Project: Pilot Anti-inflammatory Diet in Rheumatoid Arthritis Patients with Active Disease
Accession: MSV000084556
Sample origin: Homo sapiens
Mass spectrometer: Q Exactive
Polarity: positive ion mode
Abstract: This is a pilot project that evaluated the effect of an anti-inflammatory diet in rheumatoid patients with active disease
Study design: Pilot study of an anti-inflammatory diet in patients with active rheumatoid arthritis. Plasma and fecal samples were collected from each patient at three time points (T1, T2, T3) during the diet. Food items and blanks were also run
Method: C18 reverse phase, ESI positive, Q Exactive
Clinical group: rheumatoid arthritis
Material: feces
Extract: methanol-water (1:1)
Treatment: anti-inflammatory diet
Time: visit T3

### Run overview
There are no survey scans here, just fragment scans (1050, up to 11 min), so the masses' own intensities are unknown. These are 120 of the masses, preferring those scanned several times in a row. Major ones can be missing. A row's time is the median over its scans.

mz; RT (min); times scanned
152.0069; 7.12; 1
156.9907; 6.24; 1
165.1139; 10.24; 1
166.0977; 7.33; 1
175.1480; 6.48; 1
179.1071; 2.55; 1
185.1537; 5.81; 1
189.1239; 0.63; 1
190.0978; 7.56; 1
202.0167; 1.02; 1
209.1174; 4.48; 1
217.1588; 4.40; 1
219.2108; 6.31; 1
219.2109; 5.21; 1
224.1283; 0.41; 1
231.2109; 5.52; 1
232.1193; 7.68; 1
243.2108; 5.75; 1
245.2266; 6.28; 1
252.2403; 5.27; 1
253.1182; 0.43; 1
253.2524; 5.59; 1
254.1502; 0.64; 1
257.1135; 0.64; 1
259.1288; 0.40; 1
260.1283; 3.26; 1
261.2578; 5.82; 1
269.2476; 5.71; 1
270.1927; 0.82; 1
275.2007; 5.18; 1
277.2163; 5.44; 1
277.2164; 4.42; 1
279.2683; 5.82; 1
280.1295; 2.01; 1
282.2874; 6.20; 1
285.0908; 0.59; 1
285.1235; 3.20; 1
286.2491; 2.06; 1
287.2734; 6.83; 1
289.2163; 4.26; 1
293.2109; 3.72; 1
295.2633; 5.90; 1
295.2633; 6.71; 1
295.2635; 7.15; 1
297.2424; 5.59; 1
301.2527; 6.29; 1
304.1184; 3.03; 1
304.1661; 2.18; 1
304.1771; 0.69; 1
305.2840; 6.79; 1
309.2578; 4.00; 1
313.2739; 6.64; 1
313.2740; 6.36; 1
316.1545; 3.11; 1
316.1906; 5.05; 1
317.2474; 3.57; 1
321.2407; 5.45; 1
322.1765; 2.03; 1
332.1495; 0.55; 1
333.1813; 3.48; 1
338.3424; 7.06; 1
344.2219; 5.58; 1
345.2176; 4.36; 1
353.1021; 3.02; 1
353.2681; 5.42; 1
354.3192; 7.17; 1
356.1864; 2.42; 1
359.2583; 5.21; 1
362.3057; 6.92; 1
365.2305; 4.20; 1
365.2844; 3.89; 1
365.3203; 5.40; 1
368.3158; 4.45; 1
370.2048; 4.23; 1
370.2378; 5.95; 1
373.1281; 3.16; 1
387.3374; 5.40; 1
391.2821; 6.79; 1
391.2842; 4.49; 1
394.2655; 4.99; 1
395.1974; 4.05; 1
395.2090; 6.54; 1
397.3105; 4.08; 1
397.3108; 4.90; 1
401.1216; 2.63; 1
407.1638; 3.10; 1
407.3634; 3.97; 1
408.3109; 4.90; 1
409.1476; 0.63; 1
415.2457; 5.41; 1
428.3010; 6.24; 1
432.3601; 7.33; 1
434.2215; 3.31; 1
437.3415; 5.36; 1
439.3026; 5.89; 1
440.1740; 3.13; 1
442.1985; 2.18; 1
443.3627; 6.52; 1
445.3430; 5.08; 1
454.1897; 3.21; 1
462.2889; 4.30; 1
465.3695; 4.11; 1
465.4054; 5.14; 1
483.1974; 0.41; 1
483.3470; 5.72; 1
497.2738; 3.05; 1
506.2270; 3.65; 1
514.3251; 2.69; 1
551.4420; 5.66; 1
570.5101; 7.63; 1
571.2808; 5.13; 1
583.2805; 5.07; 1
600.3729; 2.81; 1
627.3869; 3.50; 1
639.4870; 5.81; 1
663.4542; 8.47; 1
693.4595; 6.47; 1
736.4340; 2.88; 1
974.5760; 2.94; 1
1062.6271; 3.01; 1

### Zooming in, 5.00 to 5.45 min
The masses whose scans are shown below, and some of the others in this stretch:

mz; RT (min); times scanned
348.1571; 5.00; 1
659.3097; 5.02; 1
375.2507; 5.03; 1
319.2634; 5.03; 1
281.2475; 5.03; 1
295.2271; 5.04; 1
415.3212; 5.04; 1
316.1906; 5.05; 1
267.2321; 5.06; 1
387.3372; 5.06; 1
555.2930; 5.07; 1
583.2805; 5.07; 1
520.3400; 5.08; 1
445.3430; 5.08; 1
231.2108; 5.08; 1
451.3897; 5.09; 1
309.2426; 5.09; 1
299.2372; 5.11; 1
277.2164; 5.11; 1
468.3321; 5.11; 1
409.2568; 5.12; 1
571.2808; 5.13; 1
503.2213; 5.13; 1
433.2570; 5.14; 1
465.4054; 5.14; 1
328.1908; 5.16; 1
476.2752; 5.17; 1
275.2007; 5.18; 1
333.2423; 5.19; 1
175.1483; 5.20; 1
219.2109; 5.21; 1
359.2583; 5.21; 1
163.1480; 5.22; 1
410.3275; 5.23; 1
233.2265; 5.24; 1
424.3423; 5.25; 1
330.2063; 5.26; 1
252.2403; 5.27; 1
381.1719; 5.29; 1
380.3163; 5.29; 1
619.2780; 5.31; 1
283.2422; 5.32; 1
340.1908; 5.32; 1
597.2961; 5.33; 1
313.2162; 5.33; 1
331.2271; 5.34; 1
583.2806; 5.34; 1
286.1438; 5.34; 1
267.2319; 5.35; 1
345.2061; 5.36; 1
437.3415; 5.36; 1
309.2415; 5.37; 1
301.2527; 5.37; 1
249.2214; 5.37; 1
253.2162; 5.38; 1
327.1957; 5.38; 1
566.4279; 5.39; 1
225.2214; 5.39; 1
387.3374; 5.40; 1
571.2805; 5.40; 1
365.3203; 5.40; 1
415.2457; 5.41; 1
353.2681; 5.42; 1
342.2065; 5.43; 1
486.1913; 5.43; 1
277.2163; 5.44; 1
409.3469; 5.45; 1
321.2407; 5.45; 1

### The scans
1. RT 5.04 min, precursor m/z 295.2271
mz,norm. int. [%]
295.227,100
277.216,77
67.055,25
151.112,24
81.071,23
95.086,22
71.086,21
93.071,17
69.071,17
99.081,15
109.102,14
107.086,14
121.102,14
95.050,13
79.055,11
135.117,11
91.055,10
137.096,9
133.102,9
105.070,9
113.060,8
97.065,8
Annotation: Tentatively the lipid FA 18:3;O (C18H30O3, [M+H]+).
Assigned peaks: m/z 67.055 C5H7+ | m/z 69.071 C5H9+ | m/z 71.086 C5H11+ | m/z 79.055 C6H7+ | m/z 81.071 C6H9+ | m/z 91.055 C7H7+ | m/z 93.071 C7H9+ | m/z 95.050 C6H7O+ | m/z 95.086 C7H11+ | m/z 97.065 C6H9O+ | m/z 99.081 C6H11O+ | m/z 105.070 C8H9+ | m/z 107.086 C8H11+ | m/z 109.102 C8H13+ | m/z 113.060 C6H9O2+ | m/z 121.102 C9H13+ | m/z 133.102 C10H13+ | m/z 135.117 C10H15+ | m/z 137.096 C9H13O+ | m/z 151.112 C10H15O+ | m/z 277.216 C18H29O2+ | m/z 295.227 C18H31O3+ precursor

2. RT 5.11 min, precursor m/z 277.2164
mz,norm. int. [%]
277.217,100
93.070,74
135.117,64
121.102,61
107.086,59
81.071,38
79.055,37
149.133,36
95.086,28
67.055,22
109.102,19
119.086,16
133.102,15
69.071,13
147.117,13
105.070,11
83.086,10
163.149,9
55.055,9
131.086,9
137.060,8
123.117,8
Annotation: Appears at about the same time as scan 1, and the two masses fit one molecule, C18H30O3, as [M+H]+ there and [M+H-H2O]+ here. So this ion is probably C18H29O2+.
Assigned peaks: m/z 55.055 C4H7+ | m/z 67.055 C5H7+ | m/z 69.071 C5H9+ | m/z 79.055 C6H7+ | m/z 81.071 C6H9+ | m/z 83.086 C6H11+ | m/z 93.070 C7H9+ | m/z 95.086 C7H11+ | m/z 105.070 C8H9+ | m/z 107.086 C8H11+ | m/z 109.102 C8H13+ | m/z 119.086 C9H11+ | m/z 121.102 C9H13+ | m/z 123.117 C9H15+ | m/z 131.086 C10H11+ | m/z 133.102 C10H13+ | m/z 135.117 C10H15+ | m/z 137.060 C8H9O2+ | m/z 147.117 C11H15+ | m/z 149.133 C11H17+ | m/z 163.149 C12H19+ | m/z 277.217 C18H29O2+ precursor

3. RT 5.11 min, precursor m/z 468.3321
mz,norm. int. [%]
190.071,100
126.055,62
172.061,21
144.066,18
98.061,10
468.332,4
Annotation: Small ions: 144.066 C6H10NO3+, 126.055 C6H8NO2+, 98.061 C5H8NO+.

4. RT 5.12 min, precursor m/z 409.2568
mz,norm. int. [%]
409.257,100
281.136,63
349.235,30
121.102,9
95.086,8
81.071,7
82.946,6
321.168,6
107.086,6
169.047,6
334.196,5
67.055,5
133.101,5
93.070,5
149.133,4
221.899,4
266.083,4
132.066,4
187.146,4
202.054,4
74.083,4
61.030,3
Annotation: Small ions: 149.133 C11H17+, 132.066 C5H10NO3+, 121.102 C9H13+, 107.086 C8H11+, 95.086 C7H11+, 93.070 C7H9+, 81.071 C6H9+, 67.055 C5H7+. Tentative formulas, best first: C21H38NaO6+, score 0.10.

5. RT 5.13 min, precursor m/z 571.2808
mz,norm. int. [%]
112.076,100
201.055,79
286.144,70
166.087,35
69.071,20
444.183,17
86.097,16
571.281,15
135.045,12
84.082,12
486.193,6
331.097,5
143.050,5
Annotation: Ion formula C34H39N2O6+; adduct and structure open. Likely class: Benzodioxoles.
Assigned peaks: m/z 69.071 C5H9+ | m/z 84.082 C5H10N+ | m/z 86.097 C5H12N+ | m/z 112.076 C6H10NO+ | m/z 135.045 C8H7O2+ | m/z 143.050 C10H7O+ | m/z 166.087 C9H12NO2+ | m/z 201.055 C12H9O3+ | m/z 286.144 C17H20NO3+ | m/z 331.097 C21H15O4+ | m/z 444.183 C27H26NO5+ | m/z 486.193 C29H28NO6+ | m/z 571.281 C34H39N2O6+ precursor

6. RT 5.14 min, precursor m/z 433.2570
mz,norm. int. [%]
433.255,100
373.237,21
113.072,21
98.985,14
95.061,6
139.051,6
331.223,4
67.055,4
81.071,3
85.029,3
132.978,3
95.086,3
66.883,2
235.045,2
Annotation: C23H38NaO6+; most likely C23H38O6 as [M+Na]+. No structure assigned. This scan alone may not settle the call.
Assigned peaks: m/z 67.055 C5H7+ | m/z 81.071 C6H9+ | m/z 85.029 C4H5O2+ | m/z 95.086 C7H11+ | m/z 132.978 C3HO6+ | m/z 373.237 C21H34NaO4+ | m/z 433.255 C23H38NaO6+ precursor

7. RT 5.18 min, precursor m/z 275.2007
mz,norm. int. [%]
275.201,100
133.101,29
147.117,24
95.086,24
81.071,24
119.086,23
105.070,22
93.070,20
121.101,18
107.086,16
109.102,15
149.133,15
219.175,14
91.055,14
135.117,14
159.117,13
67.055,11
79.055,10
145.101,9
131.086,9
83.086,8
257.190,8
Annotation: Ion formula C18H27O2+; adduct and structure open. Likely class: Fatty Acyls.
Assigned peaks: m/z 67.055 C5H7+ | m/z 79.055 C6H7+ | m/z 81.071 C6H9+ | m/z 83.086 C6H11+ | m/z 91.055 C7H7+ | m/z 93.070 C7H9+ | m/z 95.086 C7H11+ | m/z 105.070 C8H9+ | m/z 107.086 C8H11+ | m/z 109.102 C8H13+ | m/z 119.086 C9H11+ | m/z 121.101 C9H13+ | m/z 131.086 C10H11+ | m/z 133.101 C10H13+ | m/z 135.117 C10H15+ | m/z 145.101 C11H13+ | m/z 147.117 C11H15+ | m/z 149.133 C11H17+ | m/z 159.117 C12H15+ | m/z 219.175 C15H23O+ | m/z 257.190 C18H25O+ | m/z 275.201 C18H27O2+ precursor

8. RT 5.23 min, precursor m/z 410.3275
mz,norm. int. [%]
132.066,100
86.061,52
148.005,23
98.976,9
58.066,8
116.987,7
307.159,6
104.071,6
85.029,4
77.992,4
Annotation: Tentative composition C24H44NO4+. Likely class: Carboxylic acids and derivatives.
Assigned peaks: m/z 58.066 C3H8N+ | m/z 85.029 C4H5O2+ | m/z 86.061 C4H8NO+ | m/z 104.071 C4H10NO2+ | m/z 132.066 C5H10NO3+

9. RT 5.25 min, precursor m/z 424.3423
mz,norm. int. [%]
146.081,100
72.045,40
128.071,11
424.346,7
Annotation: Ion formula C25H46NO4+; adduct and structure open. Likely class: Fatty Acyls. This scan alone may not settle the call.
Assigned peaks: m/z 72.045 C3H6NO+ | m/z 128.071 C6H10NO2+ | m/z 146.081 C6H12NO3+ | m/z 424.346 C25H46NO4+ precursor

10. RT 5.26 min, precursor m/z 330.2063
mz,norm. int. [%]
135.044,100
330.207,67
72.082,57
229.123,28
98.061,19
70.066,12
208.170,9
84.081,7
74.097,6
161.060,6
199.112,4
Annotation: [M+H]+ of C20H27NO3; best candidate, uncertain: Piperamide-C9:1, O=C(CCCCCCC=Cc1ccc2c(c1)OCO2)N1CCCC1. Likely class: Benzodioxoles.
Assigned peaks: m/z 70.066 C4H8N+ | m/z 72.082 C4H10N+ | m/z 74.097 C4H12N+ | m/z 84.081 C5H10N+ | m/z 98.061 C5H8NO+ | m/z 135.044 C8H7O2+ | m/z 161.060 C10H9O2+ | m/z 199.112 C14H15O+ | m/z 208.170 C13H22NO+ | m/z 229.123 C15H17O2+ | m/z 330.207 C20H28NO3+ precursor
Candidates for C20H27NO3 [M+H]+, with the chance of each: Piperamide-C9:1, O=C(CCCCCCC=Cc1ccc2c(c1)OCO2)N1CCCC1 (0.67) | other (0.33)

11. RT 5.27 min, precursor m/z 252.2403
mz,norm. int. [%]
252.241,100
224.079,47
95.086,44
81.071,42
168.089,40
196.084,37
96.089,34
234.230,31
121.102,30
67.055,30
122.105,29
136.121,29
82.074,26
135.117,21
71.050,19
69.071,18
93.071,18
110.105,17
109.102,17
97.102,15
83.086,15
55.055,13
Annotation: Losses from the precursor: H2O to 234.230.

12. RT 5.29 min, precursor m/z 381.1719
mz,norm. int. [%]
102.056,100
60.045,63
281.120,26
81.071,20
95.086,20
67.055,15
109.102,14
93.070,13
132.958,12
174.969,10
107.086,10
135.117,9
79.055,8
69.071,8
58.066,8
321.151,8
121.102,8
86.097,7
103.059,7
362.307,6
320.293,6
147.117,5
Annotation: Small ions: 147.117 C11H15+, 135.117 C10H15+, 121.102 C9H13+, 109.102 C8H13+, 107.086 C8H11+, 102.056 C4H8NO2+, 95.086 C7H11+, 93.070 C7H9+, 86.097 C5H12N+, 81.071 C6H9+, 79.055 C6H7+, 69.071 C5H9+, 67.055 C5H7+, 60.045 C2H6NO+, 58.066 C3H8N+.

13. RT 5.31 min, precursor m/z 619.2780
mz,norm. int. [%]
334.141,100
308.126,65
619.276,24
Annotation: C36H40N2NaO6+; most likely C36H40N2O6 as [M+Na]+. No structure assigned. Likely class: Benzodioxoles. Another ion of the same compound would help confirm this.
Assigned peaks: m/z 308.126 C17H19NNaO3+ | m/z 334.141 C19H21NNaO3+ | m/z 619.276 C36H40N2NaO6+ precursor

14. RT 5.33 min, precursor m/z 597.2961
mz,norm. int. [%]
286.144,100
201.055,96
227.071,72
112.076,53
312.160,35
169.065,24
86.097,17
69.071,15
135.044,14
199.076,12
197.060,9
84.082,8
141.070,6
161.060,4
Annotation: Appears at about the same time as scan 13, and the two masses fit one molecule, C36H40N2O6, as [M+Na]+ there and [M+H]+ here. The ion is then C36H41N2O6+.
Assigned peaks: m/z 69.071 C5H9+ | m/z 84.082 C5H10N+ | m/z 86.097 C5H12N+ | m/z 112.076 C6H10NO+ | m/z 135.044 C8H7O2+ | m/z 141.070 C11H9+ | m/z 161.060 C10H9O2+ | m/z 169.065 C12H9O+ | m/z 197.060 C13H9O2+ | m/z 199.076 C13H11O2+ | m/z 201.055 C12H9O3+ | m/z 227.071 C14H11O3+ | m/z 286.144 C17H20NO3+ | m/z 312.160 C19H22NO3+

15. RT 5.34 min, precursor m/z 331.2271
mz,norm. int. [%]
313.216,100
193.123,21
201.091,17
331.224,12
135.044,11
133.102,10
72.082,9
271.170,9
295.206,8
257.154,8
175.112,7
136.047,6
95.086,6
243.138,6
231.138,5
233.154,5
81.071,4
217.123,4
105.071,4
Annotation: Tentatively 11-Hydroxy-THC, CCCCCc1cc(O)c2c(c1)OC(C)(C)C1CCC(CO)=CC21 or a related isomer (C21H30O3, [M+H]+).
Assigned peaks: m/z 81.071 C6H9+ | m/z 95.086 C7H11+ | m/z 105.071 C8H9+ | m/z 133.102 C10H13+ | m/z 135.044 C8H7O2+ | m/z 175.112 C12H15O+ | m/z 193.123 C12H17O2+ | m/z 201.091 C13H13O2+ | m/z 217.123 C14H17O2+ | m/z 231.138 C15H19O2+ | m/z 233.154 C15H21O2+ | m/z 243.138 C16H19O2+ | m/z 257.154 C17H21O2+ | m/z 271.170 C18H23O2+ | m/z 295.206 C21H27O+ | m/z 313.216 C21H29O2+ | m/z 331.224 C21H31O3+ precursor
Candidates for C21H30O3 [M+H]+, with the chance of each: 11-Hydroxy-THC, CCCCCc1cc(O)c2c(c1)OC(C)(C)C1CCC(CO)=CC21 (0.37) | 7-Hydroxycannabidiol, C=C(C)C1CCC(CO)=CC1c1c(O)cc(CCCCC)cc1O (0.18) | 8-Hydroxy-delta-9-THC, CCCCCc1cc(O)c2c(c1)OC(C)(C)C1CC(O)C(C)=CC21 (0.11) | 6beta-hydroxycannabidiol, C=C(C)C1CC(O)C(C)=CC1c1c(O)cc(CCCCC)cc1O (0.09) | CCCCCc1cc(O)c2c(c1)OC(C)(C)C1CC=C(C)C(O)C21 (0.04) | other (0.21)

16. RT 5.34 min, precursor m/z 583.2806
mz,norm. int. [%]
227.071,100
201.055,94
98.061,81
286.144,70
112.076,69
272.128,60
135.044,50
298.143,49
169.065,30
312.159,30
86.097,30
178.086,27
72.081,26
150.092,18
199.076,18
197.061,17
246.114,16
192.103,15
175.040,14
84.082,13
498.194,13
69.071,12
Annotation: Small ions: 150.092 C9H12NO+, 112.076 C6H10NO+, 98.061 C5H8NO+, 86.097 C5H12N+, 84.082 C5H10N+, 72.081 C4H10N+. Commonly read as 86.097 (leucine or isoleucine immonium), though other structures fit.

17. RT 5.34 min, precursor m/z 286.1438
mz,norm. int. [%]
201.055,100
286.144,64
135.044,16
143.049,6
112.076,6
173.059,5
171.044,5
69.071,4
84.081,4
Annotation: C17H19NO3, seen as [M+H]+. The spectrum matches Piperine, O=C(C=CC=Cc1ccc2c(c1)OCO2)N1CCCCC1 (MSI level 2).
Assigned peaks: m/z 69.071 C5H9+ | m/z 84.081 C5H10N+ tetrahydropyridinium (piperidine type) | m/z 112.076 C6H10NO+ (piece *C(=O)N1CCCCC1) | m/z 135.044 C8H7O2+ | m/z 143.049 C10H7O+ | m/z 171.044 C11H7O2+ | m/z 201.055 C12H9O3+ (piece *C(=O)C=CC=Cc1ccc2c(c1)OCO2) | m/z 286.144 C17H20NO3+ precursor

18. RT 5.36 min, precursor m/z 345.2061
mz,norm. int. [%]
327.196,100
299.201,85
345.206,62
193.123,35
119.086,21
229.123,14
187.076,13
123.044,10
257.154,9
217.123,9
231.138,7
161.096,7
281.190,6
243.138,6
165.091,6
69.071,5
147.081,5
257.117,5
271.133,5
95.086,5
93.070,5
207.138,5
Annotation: Neutral formula C21H28O4 ([M+H]+); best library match 11-Nor-9-carboxy-.DELTA.9-THC, SMILES CCCCCc1cc(O)c2c(c1)OC(C)(C)C1CCC(C(=O)O)=CC21. Regioisomers cannot be ruled out by MS2.
Assigned peaks: m/z 69.071 C5H9+ | m/z 95.086 C7H11+ | m/z 119.086 C9H11+ | m/z 123.044 C7H7O2+ | m/z 147.081 C10H11O+ | m/z 161.096 C11H13O+ | m/z 165.091 C10H13O2+ | m/z 187.076 C12H11O2+ | m/z 193.123 C12H17O2+ | m/z 217.123 C14H17O2+ | m/z 229.123 C15H17O2+ | m/z 231.138 C15H19O2+ | m/z 257.117 C16H17O3+ | m/z 257.154 C17H21O2+ | m/z 299.201 C20H27O2+ | m/z 327.196 C21H27O3+ | m/z 345.206 C21H29O4+ precursor

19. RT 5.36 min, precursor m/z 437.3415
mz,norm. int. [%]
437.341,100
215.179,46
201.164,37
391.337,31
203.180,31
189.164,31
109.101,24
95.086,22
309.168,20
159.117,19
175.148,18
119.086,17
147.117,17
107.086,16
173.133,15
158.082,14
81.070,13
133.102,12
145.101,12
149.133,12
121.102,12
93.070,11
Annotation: Ion formula C30H45O2+; adduct and structure open. Likely class: Prenol lipids.
Assigned peaks: m/z 81.070 C6H9+ | m/z 93.070 C7H9+ | m/z 95.086 C7H11+ | m/z 107.086 C8H11+ | m/z 109.101 C8H13+ | m/z 119.086 C9H11+ | m/z 121.102 C9H13+ | m/z 133.102 C10H13+ | m/z 145.101 C11H13+ | m/z 147.117 C11H15+ | m/z 149.133 C11H17+ | m/z 159.117 C12H15+ | m/z 173.133 C13H17+ | m/z 175.148 C13H19+ | m/z 189.164 C14H21+ | m/z 201.164 C15H21+ | m/z 203.180 C15H23+ | m/z 215.179 C16H23+ | m/z 391.337 C29H43+ | m/z 437.341 C30H45O2+ precursor

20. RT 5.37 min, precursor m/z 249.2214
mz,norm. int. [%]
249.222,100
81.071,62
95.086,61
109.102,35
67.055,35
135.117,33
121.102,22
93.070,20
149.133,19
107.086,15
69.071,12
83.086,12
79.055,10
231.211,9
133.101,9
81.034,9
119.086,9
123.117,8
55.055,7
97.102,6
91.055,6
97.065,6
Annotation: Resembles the [M+H-H2O]+ spectrum of FA 18:2 (m/z 263.2369); the precursor differs by -CH2. Ion formula C17H29O+.
Assigned peaks: m/z 55.055 C4H7+ | m/z 67.055 C5H7+ | m/z 69.071 C5H9+ | m/z 79.055 C6H7+ | m/z 81.034 C5H5O+ | m/z 81.071 C6H9+ | m/z 83.086 C6H11+ | m/z 91.055 C7H7+ | m/z 93.070 C7H9+ | m/z 95.086 C7H11+ | m/z 97.065 C6H9O+ | m/z 97.102 C7H13+ | m/z 107.086 C8H11+ | m/z 109.102 C8H13+ | m/z 119.086 C9H11+ | m/z 121.102 C9H13+ | m/z 123.117 C9H15+ | m/z 133.101 C10H13+ | m/z 135.117 C10H15+ | m/z 149.133 C11H17+ | m/z 249.222 C17H29O+ precursor

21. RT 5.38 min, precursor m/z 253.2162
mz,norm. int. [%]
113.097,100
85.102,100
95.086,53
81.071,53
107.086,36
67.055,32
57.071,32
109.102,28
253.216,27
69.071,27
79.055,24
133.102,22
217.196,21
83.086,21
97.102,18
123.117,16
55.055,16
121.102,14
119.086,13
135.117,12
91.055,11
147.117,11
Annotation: [M+H-H2O]+ of C16H30O3; best candidate, uncertain: 10-keto palmitic acid, CCCCCCC(=O)CCCCCCCCC(=O)O.
Assigned peaks: m/z 55.055 C4H7+ | m/z 57.071 C4H9+ | m/z 67.055 C5H7+ | m/z 69.071 C5H9+ | m/z 79.055 C6H7+ | m/z 81.071 C6H9+ | m/z 83.086 C6H11+ | m/z 85.102 C6H13+ | m/z 91.055 C7H7+ | m/z 95.086 C7H11+ | m/z 97.102 C7H13+ | m/z 107.086 C8H11+ | m/z 109.102 C8H13+ | m/z 113.097 C7H13O+ | m/z 119.086 C9H11+ | m/z 121.102 C9H13+ | m/z 123.117 C9H15+ | m/z 133.102 C10H13+ | m/z 135.117 C10H15+ | m/z 217.196 C16H25+ | m/z 253.216 C16H29O2+ precursor
Candidates for C16H30O3 [M+H-H2O]+, with the chance of each: 10-keto palmitic acid, CCCCCCC(=O)CCCCCCCCC(=O)O (0.58) | other (0.42)

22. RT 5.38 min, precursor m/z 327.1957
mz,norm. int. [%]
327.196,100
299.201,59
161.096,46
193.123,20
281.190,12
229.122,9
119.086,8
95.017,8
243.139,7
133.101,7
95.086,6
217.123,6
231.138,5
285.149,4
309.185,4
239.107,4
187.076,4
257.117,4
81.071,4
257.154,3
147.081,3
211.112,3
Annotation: Comes out with scan 18, and the two masses fit one molecule, C21H28O4, as [M+H]+ there and [M+H-H2O]+ here. The ion is then C21H27O3+.
Assigned peaks: m/z 81.071 C6H9+ | m/z 95.086 C7H11+ | m/z 119.086 C9H11+ | m/z 133.101 C10H13+ | m/z 147.081 C10H11O+ | m/z 161.096 C11H13O+ | m/z 187.076 C12H11O2+ | m/z 193.123 C12H17O2+ | m/z 211.112 C15H15O+ | m/z 217.123 C14H17O2+ | m/z 229.122 C15H17O2+ | m/z 231.138 C15H19O2+ | m/z 239.107 C16H15O2+ | m/z 243.139 C16H19O2+ | m/z 257.117 C16H17O3+ | m/z 257.154 C17H21O2+ | m/z 281.190 C20H25O+ | m/z 285.149 C18H21O3+ | m/z 299.201 C20H27O2+ | m/z 309.185 C21H25O2+ | m/z 327.196 C21H27O3+ precursor

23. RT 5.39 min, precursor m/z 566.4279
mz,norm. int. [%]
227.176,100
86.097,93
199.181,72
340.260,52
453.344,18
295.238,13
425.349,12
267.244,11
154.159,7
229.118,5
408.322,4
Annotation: C30H56N5O5+; most likely C30H55N5O5 as [M+H]+. No structure assigned. Likely class: Carboxylic acids and derivatives.
Assigned peaks: m/z 86.097 C5H12N+ | m/z 154.159 C10H20N+ | m/z 199.181 C11H23N2O+ | m/z 227.176 C12H23N2O2+ | m/z 229.118 C10H17N2O4+ | m/z 267.244 C16H31N2O+ | m/z 340.260 C18H34N3O3+ | m/z 408.322 C23H42N3O3+ | m/z 425.349 C23H45N4O3+ | m/z 453.344 C24H45N4O4+
Candidates for C30H55N5O5 [M+H]+, with the chance of each: CC(C)CC1NC(=O)C(CC(C)C)NC(=O)C(CC(C)C)NC(=O)C(CC(C)C)NC(=O)C(CC(C)C)NC1=O (0.19) | Viscumamide, CCC(C)C1NC(=O)C(CC(C)C)NC(=O)C(C(C)CC)NC(=O)C(CC(C)C)NC(=O)C(CC(C)C)NC1=O (0.13) | Clavatustide C, CCC(C)C1NC(=O)C(CC(C)C)NC(=O)C(CC(C)C)NC(=O)C(CC(C)C)NC(=O)C(C(C)CC)NC1=O (0.07) | Cyclo-(L-Ile-Leu-Leu-Leu-Leu), CCC(C)C1NC(=O)C(CC(C)C)NC(=O)C(CC(C)C)NC(=O)C(CC(C)C)NC(=O)C(CC(C)C)NC1=O (0.07) | other (0.54)

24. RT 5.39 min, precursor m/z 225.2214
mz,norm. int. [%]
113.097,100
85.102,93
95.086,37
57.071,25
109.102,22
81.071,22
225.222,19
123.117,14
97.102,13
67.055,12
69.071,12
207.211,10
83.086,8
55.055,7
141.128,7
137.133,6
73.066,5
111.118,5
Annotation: Ion formula C15H29O+; adduct and structure open.
Assigned peaks: m/z 55.055 C4H7+ | m/z 57.071 C4H9+ | m/z 67.055 C5H7+ | m/z 69.071 C5H9+ | m/z 73.066 C4H9O+ | m/z 81.071 C6H9+ | m/z 83.086 C6H11+ | m/z 85.102 C6H13+ | m/z 95.086 C7H11+ | m/z 97.102 C7H13+ | m/z 109.102 C8H13+ | m/z 111.118 C8H15+ | m/z 113.097 C7H13O+ | m/z 123.117 C9H15+ | m/z 137.133 C10H17+ | m/z 141.128 C9H17O+ | m/z 207.211 C15H27+ | m/z 225.222 C15H29O+ precursor

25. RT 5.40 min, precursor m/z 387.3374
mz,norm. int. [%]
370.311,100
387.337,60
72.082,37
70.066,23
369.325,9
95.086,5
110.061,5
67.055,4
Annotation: Ion formula C25H43N2O+; adduct and structure open.
Assigned peaks: m/z 67.055 C5H7+ | m/z 70.066 C4H8N+ | m/z 72.082 C4H10N+ | m/z 95.086 C7H11+ | m/z 110.061 C6H8NO+ | m/z 370.311 C25H40NO+ | m/z 387.337 C25H43N2O+ precursor

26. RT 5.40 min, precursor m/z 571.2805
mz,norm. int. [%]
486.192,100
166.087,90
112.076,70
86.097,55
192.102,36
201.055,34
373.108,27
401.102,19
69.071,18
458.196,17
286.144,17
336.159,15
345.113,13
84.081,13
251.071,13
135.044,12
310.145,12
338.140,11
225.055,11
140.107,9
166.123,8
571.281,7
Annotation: Comes out with scan 17, and the two masses fit one molecule, C17H19NO3, as [M+H]+ there and [2M+H]+ here. The ion is then C34H39N2O6+.
Assigned peaks: m/z 69.071 C5H9+ | m/z 84.081 C5H10N+ | m/z 86.097 C5H12N+ | m/z 112.076 C6H10NO+ | m/z 135.044 C8H7O2+ | m/z 140.107 C8H14NO+ | m/z 166.087 C9H12NO2+ | m/z 166.123 C10H16NO+ | m/z 192.102 C11H14NO2+ | m/z 201.055 C12H9O3+ | m/z 225.055 C14H9O3+ | m/z 251.071 C16H11O3+ | m/z 286.144 C17H20NO3+ | m/z 310.145 C19H20NO3+ | m/z 336.159 C18H24O6+• | m/z 338.140 C20H20NO4+ | m/z 345.113 C22H17O4+ | m/z 373.108 C23H17O5+ | m/z 401.102 C24H17O6+ | m/z 458.196 C28H28NO5+ | m/z 486.192 C29H28NO6+ | m/z 571.281 C34H39N2O6+ precursor
Candidates for C34H38N2O6 [M+H]+, with the chance of each: O=C(C1C=CC(c2ccc3c(c2)OCO3)C(C=Cc2ccc3c(c2)OCO3)C1C(=O)N1CCCCC1)N1CCCCC1 (0.14) | O=C(C1C=CC(c2ccc3c(c2)OCO3)C(C(=O)N2CCCCC2)C1C=Cc1ccc2c(c1)OCO2)N1CCCCC1 (0.05) | O=C(C=CC1C(C(=O)N2CCCCC2)C(C=Cc2ccc3c(c2)OCO3)C1c1ccc2c(c1)OCO2)N1CCCCC1 (0.03) | O=C(C=CC1C(C(=O)N2CCCCC2)C=CC(c2ccc3c(c2)OCO3)C1c1ccc2c(c1)OCO2)N1CCCCC1 (0.03) | other (0.75)

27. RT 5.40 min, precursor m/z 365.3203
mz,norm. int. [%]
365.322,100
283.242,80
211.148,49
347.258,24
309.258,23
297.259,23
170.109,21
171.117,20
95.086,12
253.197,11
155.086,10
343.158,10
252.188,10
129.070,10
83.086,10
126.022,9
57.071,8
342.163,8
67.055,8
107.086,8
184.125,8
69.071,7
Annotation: Tentative composition C27H41+.
Assigned peaks: m/z 57.071 C4H9+ | m/z 67.055 C5H7+ | m/z 69.071 C5H9+ | m/z 83.086 C6H11+ | m/z 95.086 C7H11+ | m/z 107.086 C8H11+ | m/z 129.070 C10H9+ | m/z 155.086 C12H11+ | m/z 170.109 C13H14+• | m/z 171.117 C13H15+ | m/z 211.148 C16H19+ | m/z 252.188 C19H24+• | m/z 253.197 C19H25+ | m/z 283.242 C21H31+ | m/z 297.259 C22H33+ | m/z 309.258 C23H33+ | m/z 365.322 C27H41+ precursor
Candidates, with the chance of each: Cc1cc2c(c3c1C(C(C)CCCC(C)C)CC3)CCC1CC(O)CCC21C as [M+H-H2O]+ (0.09) | Cc1c2c(cc3c1CCC1(C)C3CCC1C(C)CCCC(C)C)C=CCC2 as [M+H]+ (0.05) | other (0.86)

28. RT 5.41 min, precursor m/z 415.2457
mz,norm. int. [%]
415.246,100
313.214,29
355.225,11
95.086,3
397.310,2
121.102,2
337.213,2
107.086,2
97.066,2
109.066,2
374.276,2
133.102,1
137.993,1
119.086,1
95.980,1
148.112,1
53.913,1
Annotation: Tentative composition C23H36NaO5+.
Assigned peaks: m/z 95.086 C7H11+ | m/z 97.066 C6H9O+ | m/z 107.086 C8H11+ | m/z 109.066 C7H9O+ | m/z 119.086 C9H11+ | m/z 121.102 C9H13+ | m/z 133.102 C10H13+ | m/z 313.214 C19H30NaO2+ | m/z 355.225 C21H32NaO3+ | m/z 415.246 C23H36NaO5+ precursor
Candidates for C23H36O5 [M+Na]+, with the chance of each: CC(=O)OC1CC(C)CCC=C(C=O)C(OC(C)=O)C1C(C)CCC=C(C)C (in silico) (0.07) | C=C(CCC(=CCCC(=CCCC(C)=CCO)COC(C)=O)C(=O)O)C(C)C (0.04) | COC(=O)C(=CC(CC(C)C1C=CC(C)(O)CC1)OC(C)=O)CCC=C(C)C (0.04) | other (0.85)

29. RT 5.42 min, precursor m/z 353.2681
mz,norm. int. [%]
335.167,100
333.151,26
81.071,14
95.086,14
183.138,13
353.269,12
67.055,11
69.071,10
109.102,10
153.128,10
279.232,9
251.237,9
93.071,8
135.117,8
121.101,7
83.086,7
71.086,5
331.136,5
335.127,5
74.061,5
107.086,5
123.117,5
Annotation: Tentative composition C21H37O4+. This scan alone may not settle the call. Some main peaks are unassigned, so the spectrum may be mixed.

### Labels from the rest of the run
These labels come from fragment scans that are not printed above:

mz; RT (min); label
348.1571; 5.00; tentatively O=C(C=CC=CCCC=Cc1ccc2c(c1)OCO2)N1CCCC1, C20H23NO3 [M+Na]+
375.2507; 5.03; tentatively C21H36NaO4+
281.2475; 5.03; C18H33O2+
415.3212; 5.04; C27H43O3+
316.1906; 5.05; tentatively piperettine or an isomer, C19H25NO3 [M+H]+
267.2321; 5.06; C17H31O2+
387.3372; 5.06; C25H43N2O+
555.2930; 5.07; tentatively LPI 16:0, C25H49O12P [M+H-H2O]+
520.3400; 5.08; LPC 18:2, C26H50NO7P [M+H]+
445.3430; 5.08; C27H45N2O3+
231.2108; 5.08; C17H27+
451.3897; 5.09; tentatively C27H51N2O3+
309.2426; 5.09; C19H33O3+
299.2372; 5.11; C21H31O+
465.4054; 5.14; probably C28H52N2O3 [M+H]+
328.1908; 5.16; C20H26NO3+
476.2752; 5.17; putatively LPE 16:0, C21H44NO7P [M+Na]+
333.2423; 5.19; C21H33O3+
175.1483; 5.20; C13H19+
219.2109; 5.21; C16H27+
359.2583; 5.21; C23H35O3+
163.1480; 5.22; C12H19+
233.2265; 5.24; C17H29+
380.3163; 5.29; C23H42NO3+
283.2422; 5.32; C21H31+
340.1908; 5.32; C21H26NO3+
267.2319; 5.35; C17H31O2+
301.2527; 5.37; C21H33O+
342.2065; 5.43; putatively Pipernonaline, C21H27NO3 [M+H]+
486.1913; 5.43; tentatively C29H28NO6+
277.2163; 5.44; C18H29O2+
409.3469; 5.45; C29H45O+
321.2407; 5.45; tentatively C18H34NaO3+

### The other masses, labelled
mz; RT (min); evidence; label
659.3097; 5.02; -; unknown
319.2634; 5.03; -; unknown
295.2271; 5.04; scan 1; tentatively FA 18:3;O, C18H30O3 [M+H]+
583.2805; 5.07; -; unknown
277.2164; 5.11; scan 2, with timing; probably [M+H-H2O]+ of the molecule that gives 295.2271 (tentatively FA 18:3;O)
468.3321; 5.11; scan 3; unknown
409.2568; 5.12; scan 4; unknown
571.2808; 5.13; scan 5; C34H39N2O6+
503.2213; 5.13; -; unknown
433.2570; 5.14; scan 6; probably C23H38O6 [M+Na]+
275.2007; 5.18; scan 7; C18H27O2+
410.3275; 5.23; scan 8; tentatively C24H44NO4+
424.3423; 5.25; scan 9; probably C25H46NO4+
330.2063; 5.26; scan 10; tentatively Piperamide-C9:1, C20H27NO3 [M+H]+
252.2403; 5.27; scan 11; unknown
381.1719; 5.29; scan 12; unknown
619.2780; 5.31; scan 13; probably C36H40N2O6 [M+Na]+
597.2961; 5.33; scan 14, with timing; probably [M+H]+ of the molecule that gives 619.2780 (C36H40N2O6)
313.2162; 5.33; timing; probably [M+H-H2O]+ of the molecule that gives 331.2271 (tentatively 11-Hydroxy-THC or an isomer)
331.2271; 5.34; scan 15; tentatively 11-Hydroxy-THC or an isomer, C21H30O3 [M+H]+
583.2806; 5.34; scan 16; unknown
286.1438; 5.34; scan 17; putatively Piperine, C17H19NO3 [M+H]+
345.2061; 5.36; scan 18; putatively 11-Nor-9-carboxy-.DELTA.9-THC, C21H28O4 [M+H]+
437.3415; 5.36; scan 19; C30H45O2+
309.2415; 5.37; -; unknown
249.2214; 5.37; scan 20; C17H29O+
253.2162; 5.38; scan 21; tentatively 10-keto palmitic acid, C16H30O3 [M+H-H2O]+
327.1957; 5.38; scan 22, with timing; probably [M+H-H2O]+ of the molecule that gives 345.2061 (putatively 11-Nor-9-carboxy-.DELTA.9-THC)
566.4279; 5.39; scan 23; probably C30H55N5O5 [M+H]+
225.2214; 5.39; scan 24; C15H29O+
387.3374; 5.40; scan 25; C25H43N2O+
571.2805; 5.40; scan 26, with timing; probably [2M+H]+ of the molecule that gives 286.1438 (putatively Piperine)
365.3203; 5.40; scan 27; tentatively C27H41+
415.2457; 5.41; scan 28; tentatively C23H36NaO5+
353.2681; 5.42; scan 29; tentatively C21H37O4+ (the spectrum may be mixed)

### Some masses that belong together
- At 5.04 min, 2 masses probably come from one molecule, tentatively FA 18:3;O (C18H30O3): 295.2271 [M+H]+ and 277.2164 [M+H-H2O]+.
- At 5.31 min, 2 masses probably come from one molecule, C36H40N2O6: 619.2780 [M+Na]+ and 597.2961 [M+H]+.
- At 5.34 min, 2 masses probably come from one molecule, tentatively 11-Hydroxy-THC or an isomer (C21H30O3): 331.2271 [M+H]+ and 313.2162 [M+H-H2O]+.
- At 5.34 min, 2 masses probably come from one molecule, putatively Piperine (C17H19NO3): 286.1438 [M+H]+ and 571.2805 [2M+H]+.
- At 5.36 min, 2 masses probably come from one molecule, putatively 11-Nor-9-carboxy-.DELTA.9-THC (C21H28O4): 345.2061 [M+H]+ and 327.1957 [M+H-H2O]+.